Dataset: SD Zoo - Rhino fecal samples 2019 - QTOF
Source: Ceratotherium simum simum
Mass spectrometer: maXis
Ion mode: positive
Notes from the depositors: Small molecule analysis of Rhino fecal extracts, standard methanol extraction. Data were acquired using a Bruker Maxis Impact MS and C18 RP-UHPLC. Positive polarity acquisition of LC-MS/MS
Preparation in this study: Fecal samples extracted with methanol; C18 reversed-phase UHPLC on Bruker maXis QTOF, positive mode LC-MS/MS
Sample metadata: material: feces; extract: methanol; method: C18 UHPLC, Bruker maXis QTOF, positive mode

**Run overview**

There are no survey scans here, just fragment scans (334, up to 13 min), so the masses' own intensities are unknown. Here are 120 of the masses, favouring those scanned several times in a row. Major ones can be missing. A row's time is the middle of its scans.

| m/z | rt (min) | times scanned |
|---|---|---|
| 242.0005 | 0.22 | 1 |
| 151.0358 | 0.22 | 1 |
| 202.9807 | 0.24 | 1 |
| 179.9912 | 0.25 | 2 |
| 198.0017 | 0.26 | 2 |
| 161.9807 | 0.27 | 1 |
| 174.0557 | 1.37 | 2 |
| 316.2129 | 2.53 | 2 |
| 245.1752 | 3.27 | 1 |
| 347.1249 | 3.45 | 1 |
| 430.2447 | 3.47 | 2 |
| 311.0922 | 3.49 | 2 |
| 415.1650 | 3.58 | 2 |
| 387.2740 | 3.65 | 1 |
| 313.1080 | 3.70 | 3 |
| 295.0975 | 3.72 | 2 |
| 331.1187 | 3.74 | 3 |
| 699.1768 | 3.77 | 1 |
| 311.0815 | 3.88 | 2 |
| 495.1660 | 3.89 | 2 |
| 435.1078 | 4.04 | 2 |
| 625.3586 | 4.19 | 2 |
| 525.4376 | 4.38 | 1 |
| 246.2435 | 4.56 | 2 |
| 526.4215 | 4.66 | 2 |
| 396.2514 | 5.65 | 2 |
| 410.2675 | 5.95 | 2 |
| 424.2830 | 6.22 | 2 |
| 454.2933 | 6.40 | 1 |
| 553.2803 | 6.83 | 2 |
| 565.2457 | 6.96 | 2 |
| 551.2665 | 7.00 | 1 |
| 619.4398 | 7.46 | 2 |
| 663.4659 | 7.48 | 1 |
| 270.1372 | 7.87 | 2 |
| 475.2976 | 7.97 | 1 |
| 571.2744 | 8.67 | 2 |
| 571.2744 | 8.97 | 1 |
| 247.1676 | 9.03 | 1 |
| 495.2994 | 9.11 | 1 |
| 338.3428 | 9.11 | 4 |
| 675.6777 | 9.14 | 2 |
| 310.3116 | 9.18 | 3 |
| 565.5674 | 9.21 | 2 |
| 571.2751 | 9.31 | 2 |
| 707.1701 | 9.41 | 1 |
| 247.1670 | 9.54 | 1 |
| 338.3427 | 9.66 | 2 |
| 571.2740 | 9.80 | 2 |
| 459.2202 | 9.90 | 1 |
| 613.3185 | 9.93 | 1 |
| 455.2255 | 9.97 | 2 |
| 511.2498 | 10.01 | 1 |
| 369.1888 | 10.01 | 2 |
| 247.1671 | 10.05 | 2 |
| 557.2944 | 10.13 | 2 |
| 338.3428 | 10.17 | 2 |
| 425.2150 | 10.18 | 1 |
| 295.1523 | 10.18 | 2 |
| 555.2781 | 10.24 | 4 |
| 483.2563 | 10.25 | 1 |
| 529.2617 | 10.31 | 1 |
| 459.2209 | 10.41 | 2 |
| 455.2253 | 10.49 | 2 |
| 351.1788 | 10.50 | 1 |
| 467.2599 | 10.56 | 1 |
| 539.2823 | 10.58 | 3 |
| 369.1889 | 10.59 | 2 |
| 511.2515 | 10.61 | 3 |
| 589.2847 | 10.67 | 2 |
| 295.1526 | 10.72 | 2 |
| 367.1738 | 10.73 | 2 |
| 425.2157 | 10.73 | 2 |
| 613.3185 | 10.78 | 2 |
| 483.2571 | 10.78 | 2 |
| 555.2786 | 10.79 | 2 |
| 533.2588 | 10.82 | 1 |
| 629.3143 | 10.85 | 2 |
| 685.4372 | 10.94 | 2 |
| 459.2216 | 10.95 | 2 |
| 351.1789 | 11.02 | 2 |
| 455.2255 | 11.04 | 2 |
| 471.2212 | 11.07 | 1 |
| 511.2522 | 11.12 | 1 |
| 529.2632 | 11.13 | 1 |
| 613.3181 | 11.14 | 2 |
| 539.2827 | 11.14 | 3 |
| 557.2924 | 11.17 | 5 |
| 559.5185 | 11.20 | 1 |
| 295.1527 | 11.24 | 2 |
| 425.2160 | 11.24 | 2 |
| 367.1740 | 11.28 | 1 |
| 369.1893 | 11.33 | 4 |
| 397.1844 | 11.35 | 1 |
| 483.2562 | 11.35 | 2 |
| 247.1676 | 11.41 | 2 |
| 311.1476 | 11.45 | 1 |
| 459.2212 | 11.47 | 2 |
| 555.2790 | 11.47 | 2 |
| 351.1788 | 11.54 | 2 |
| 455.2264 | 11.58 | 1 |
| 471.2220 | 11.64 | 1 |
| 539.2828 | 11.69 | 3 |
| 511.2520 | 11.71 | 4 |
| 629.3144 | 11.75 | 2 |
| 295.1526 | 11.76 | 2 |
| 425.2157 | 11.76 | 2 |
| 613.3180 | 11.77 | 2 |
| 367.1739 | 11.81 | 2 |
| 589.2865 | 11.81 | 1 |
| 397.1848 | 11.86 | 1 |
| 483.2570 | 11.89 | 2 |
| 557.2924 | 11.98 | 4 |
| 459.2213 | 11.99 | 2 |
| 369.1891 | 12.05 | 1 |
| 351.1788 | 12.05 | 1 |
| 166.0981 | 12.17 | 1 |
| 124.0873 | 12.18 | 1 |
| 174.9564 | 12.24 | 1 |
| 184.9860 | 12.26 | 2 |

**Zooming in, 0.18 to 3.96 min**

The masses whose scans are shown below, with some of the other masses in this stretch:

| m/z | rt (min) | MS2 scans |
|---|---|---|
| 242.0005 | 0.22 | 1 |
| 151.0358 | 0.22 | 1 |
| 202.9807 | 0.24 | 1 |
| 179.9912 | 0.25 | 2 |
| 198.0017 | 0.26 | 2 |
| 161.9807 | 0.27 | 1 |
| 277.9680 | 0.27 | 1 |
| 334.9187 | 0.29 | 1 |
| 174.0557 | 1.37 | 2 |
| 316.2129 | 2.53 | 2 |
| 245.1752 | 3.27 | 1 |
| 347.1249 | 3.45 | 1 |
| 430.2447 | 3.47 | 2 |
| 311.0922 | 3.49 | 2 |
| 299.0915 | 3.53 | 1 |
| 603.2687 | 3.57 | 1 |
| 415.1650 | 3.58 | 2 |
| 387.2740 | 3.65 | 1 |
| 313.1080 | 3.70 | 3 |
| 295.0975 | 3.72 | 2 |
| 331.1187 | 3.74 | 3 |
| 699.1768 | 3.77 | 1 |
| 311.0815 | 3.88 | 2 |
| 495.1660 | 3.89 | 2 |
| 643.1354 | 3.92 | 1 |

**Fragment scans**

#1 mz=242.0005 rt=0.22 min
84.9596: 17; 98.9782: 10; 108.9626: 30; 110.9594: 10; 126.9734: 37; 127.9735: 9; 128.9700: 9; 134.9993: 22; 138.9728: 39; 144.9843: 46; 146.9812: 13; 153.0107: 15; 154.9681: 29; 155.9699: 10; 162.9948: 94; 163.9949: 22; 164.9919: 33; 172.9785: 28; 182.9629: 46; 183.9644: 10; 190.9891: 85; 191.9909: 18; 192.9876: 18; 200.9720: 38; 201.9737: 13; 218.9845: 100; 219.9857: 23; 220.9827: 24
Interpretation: Reads as inorganic or metal-containing ion.

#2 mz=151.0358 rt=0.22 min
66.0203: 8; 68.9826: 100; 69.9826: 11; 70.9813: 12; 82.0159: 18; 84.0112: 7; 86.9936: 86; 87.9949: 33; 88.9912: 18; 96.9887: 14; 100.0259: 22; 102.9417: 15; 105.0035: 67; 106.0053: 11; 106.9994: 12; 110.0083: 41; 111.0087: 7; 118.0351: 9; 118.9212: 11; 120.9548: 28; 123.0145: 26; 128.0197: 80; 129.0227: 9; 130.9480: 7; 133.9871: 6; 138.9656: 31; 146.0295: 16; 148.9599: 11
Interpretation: Reads as magnesium adduct ion (MgC5H7N2O2+).

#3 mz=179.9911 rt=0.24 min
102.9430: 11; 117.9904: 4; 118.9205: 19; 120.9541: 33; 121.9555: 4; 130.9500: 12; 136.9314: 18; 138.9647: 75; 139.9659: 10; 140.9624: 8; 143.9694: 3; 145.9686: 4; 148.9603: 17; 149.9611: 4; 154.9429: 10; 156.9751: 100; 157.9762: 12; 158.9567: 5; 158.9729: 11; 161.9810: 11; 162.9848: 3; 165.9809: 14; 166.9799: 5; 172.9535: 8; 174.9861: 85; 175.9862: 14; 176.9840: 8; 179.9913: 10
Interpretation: Reads as inorganic or metal-containing ion.

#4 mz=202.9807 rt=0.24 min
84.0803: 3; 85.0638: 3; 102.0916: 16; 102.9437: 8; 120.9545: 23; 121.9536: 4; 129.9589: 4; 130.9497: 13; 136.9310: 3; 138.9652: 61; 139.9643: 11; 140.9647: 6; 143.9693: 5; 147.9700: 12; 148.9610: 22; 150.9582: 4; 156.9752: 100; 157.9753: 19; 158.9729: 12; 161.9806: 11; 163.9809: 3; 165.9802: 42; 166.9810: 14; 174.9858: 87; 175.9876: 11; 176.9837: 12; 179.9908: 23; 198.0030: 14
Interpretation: Reads as inorganic or metal-containing ion.

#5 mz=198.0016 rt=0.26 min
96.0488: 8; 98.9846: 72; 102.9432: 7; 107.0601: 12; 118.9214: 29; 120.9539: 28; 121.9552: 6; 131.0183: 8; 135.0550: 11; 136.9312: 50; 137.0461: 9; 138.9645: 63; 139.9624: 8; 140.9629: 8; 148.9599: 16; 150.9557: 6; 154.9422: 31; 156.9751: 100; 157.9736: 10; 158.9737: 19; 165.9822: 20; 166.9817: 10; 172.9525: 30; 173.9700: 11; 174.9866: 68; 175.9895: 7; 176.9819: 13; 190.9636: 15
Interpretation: Reads as inorganic or metal-containing ion.

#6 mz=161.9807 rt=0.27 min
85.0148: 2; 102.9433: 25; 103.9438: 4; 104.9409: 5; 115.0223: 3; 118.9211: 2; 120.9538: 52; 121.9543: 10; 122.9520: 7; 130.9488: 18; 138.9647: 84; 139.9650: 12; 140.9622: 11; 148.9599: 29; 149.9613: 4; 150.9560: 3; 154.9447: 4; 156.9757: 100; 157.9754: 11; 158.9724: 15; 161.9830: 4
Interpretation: Reads as inorganic or metal-containing ion.

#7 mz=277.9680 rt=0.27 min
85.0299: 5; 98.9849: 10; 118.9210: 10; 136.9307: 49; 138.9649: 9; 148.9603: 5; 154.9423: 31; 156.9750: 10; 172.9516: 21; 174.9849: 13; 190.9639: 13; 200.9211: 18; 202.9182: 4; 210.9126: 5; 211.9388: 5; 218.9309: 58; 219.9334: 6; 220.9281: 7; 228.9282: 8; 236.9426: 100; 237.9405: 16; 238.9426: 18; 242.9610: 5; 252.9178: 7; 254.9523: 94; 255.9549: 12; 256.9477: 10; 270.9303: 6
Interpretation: Reads as inorganic or metal-containing ion.

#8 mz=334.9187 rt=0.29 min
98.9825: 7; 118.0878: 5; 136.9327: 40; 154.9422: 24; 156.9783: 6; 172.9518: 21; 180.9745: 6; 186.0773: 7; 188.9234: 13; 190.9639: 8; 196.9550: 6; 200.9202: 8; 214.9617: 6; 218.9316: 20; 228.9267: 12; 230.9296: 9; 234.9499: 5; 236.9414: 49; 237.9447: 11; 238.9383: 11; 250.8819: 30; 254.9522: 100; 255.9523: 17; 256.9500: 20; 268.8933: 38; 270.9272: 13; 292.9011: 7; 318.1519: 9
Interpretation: Reads as inorganic or metal-containing ion.

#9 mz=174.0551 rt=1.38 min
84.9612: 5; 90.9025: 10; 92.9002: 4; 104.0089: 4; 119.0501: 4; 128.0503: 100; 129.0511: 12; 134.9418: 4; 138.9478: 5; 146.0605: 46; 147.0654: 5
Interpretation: [M+H]+ of C10H7NO2; best candidate, uncertain: 2-quinolinecarboxylic acid, O=C(O)c1ccc2ccccc2n1.
Possible structures for C10H7NO2 [M+H]+ (probability):
2-quinolinecarboxylic acid, O=C(O)c1ccc2ccccc2n1 64%
not listed 36%
Assigned peaks:
119.0501 = C8H7O+ (loss of C2HNO)
128.0503 = C9H6N+ (loss of CH2O2)
146.0605 = C9H8NO+ (loss of CO)

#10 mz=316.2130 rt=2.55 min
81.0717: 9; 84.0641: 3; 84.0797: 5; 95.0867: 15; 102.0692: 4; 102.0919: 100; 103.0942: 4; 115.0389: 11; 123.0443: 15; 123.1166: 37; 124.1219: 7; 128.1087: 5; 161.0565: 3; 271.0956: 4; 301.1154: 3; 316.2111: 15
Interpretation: Likely formula C16H29NO5 ([M+H]+, ion C16H30NO5+).
Possible structures for C16H29NO5 [M+H]+ (probability):
COC(=O)CCC(=O)OCCN1C(C)(C)CC(O)CC1(C)C 11%
CC1(C)CC(OC(=O)CCCC(=O)O)CC(C)(C)N1CCO (in silico) 3%
COC(=O)CCC(=O)OC1CC(C)(C)N(CCO)C(C)(C)C1 (in silico) 3%
not listed 83%
Assigned peaks:
84.0797 = C5H10N+
95.0867 = C7H11+
102.0919 = C5H12NO+
115.0389 = C5H7O3+
123.1166 = C9H15+
316.2111 = C16H30NO5+ (precursor)

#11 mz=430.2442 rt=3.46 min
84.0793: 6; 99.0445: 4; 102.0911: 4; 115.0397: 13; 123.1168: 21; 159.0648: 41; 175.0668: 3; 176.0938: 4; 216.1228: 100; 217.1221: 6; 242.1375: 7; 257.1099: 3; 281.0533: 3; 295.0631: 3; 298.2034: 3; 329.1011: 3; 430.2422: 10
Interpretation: [M+H]+ of C21H35NO8, probably COC(=O)CCC(=O)OCCN1C(C)(C)CC(OC(=O)CCC(=O)OC)CC1(C)C.
Possible structures for C21H35NO8 [M+H]+ (probability):
COC(=O)CCC(=O)OCCN1C(C)(C)CC(OC(=O)CCC(=O)OC)CC1(C)C 78%
not listed 22%
Assigned peaks:
99.0445 = C5H7O2+
102.0911 = C5H12NO+
115.0397 = C5H7O3+
123.1168 = C9H15+
159.0648 = C7H11O4+
216.1228 = C10H18NO4+
217.1221 = C14H17O2+
242.1375 = C12H20NO4+
430.2422 = C21H36NO8+ (precursor)

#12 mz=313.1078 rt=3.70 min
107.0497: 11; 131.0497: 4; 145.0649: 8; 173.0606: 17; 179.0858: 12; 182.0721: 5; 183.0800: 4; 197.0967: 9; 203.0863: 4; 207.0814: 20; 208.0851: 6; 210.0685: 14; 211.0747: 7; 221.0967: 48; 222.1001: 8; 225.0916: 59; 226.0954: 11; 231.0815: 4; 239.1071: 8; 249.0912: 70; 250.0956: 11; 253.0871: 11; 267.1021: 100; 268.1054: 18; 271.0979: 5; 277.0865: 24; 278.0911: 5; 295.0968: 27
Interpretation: Likely formula C18H16O5 ([M+H]+, ion C18H17O5+).
Assigned peaks:
107.0497 = C7H7O+
145.0649 = C10H9O+
173.0606 = C11H9O2+
179.0858 = C14H11+
183.0800 = C13H11O+
197.0967 = C14H13O+
203.0863 = C16H11+
207.0814 = C15H11O+
211.0747 = C14H11O2+
221.0967 = C16H13O+ (loss of C2H4O4)
225.0916 = C15H13O2+ (loss of C3H4O3)
231.0815 = C17H11O+
239.1071 = C16H15O2+ (loss of C2H2O3)
249.0912 = C17H13O2+ (loss of CH2O2 + H2O)
253.0871 = C16H13O3+ (loss of C2H4O2)
267.1021 = C17H15O3+ (loss of CH2O2)
271.0979 = C16H15O4+ (loss of C2H2O)
277.0865 = C18H13O3+ (loss of 2 H2O)
295.0968 = C18H15O4+ (loss of H2O)

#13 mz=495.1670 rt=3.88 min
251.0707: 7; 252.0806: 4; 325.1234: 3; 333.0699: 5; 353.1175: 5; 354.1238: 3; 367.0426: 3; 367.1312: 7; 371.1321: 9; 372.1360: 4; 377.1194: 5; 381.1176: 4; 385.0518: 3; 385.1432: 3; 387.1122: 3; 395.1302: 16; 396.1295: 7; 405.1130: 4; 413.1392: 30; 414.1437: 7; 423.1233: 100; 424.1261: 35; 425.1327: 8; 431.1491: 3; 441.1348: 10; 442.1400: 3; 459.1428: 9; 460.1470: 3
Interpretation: Best ion formula, uncertain: C27H27O9+.
Assigned peaks:
251.0707 = C16H11O3+
353.1175 = C24H17O3+
367.1312 = C25H19O3+
377.1194 = C26H17O3+
395.1302 = C26H19O4+
405.1130 = C27H17O4+
413.1392 = C26H21O5+
423.1233 = C27H19O5+
441.1348 = C27H21O6+ (loss of 3 H2O)
459.1428 = C27H23O7+ (loss of 2 H2O)

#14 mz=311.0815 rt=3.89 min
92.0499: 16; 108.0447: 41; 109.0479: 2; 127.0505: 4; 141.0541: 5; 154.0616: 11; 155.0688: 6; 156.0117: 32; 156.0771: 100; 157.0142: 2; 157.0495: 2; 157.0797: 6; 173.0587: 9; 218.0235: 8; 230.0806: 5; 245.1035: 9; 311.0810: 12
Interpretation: [M+H]+ of C12H14N4O4S, probably Sulfadimethoxine, COc1cc(NS(=O)(=O)c2ccc(N)cc2)nc(OC)n1.
Possible structures for C12H14N4O4S [M+H]+ (probability):
Sulfadimethoxine, COc1cc(NS(=O)(=O)c2ccc(N)cc2)nc(OC)n1 79%
sulphamoprine, COc1cc(OC)nc(NS(=O)(=O)c2ccc(N)cc2)n1 9%
Sulfadoxine, COc1ncnc(NS(=O)(=O)c2ccc(N)cc2)c1OC 5%
not listed 7%
Assigned peaks:
92.0499 = C6H6N+
108.0447 = C6H6NO+
127.0505 = C5H7N2O2+
141.0541 = C7H9O3+
154.0616 = C6H8N3O2+
156.0117 = C6H6NO2S+
156.0771 = C6H10N3O2+
218.0235 = C6H8N3O4S+ (loss of C6H7N)
245.1035 = C12H13N4O2+ (loss of H2O2S)
311.0810 = C12H15N4O4S+ (precursor)

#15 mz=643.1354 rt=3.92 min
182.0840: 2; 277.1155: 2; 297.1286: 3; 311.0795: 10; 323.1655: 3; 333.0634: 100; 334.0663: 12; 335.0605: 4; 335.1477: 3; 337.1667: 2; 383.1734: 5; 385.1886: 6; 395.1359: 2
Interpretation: Comes out with scan 14, and together they fit one molecule, C12H14N4O4S, as [M+H]+ there and [2M+Na]+ here. The ion is then C24H28N8NaO8S2+.

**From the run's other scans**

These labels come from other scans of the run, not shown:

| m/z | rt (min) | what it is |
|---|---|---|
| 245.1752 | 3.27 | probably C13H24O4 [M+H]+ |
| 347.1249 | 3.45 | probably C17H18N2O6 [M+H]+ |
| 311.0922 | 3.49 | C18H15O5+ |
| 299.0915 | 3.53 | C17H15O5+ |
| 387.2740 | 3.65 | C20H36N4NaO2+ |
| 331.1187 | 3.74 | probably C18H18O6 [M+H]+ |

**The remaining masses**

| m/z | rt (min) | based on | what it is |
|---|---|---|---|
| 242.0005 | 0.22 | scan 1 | probably an inorganic or metal-containing ion |
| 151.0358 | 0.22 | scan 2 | probably a magnesium adduct ion |
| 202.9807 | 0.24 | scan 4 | probably an inorganic or metal-containing ion |
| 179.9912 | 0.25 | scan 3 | probably an inorganic or metal-containing ion |
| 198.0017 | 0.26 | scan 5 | probably an inorganic or metal-containing ion |
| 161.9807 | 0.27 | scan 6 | probably an inorganic or metal-containing ion |
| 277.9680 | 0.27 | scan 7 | probably an inorganic or metal-containing ion |
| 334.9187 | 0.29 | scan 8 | probably an inorganic or metal-containing ion |
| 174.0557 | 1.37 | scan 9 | tentatively 2-quinolinecarboxylic acid, C10H7NO2 [M+H]+ |
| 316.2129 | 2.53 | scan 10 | probably C16H29NO5 [M+H]+ |
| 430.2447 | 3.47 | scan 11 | likely COC(=O)CCC(=O)OCCN1C(C)(C)CC(OC(=O)CCC(=O)OC)CC1(C)C, C21H35NO8 [M+H]+, usually a lab contaminant |
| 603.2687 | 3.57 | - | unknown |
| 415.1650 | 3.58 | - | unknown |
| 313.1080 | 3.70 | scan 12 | probably C18H16O5 [M+H]+ |
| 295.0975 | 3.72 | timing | probably [M+H-2H2O]+ of the molecule that gives 331.1187 (C18H18O6) |
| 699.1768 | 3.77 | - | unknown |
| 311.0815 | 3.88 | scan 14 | likely Sulfadimethoxine, C12H14N4O4S [M+H]+, often an added standard |
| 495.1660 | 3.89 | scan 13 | tentatively C27H27O9+ |
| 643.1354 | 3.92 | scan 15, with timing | probably [2M+Na]+ of the molecule that gives 311.0815 (likely Sulfadimethoxine), often an added standard |

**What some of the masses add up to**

- At 3.74 min, 2 masses probably come from one molecule, C18H18O6: 331.1187 [M+H]+ and 295.0975 [M+H-2H2O]+.
- At 3.88 min, 2 masses probably come from one molecule, likely Sulfadimethoxine (C12H14N4O4S), often an added standard: 311.0815 [M+H]+ and 643.1354 [2M+Na]+.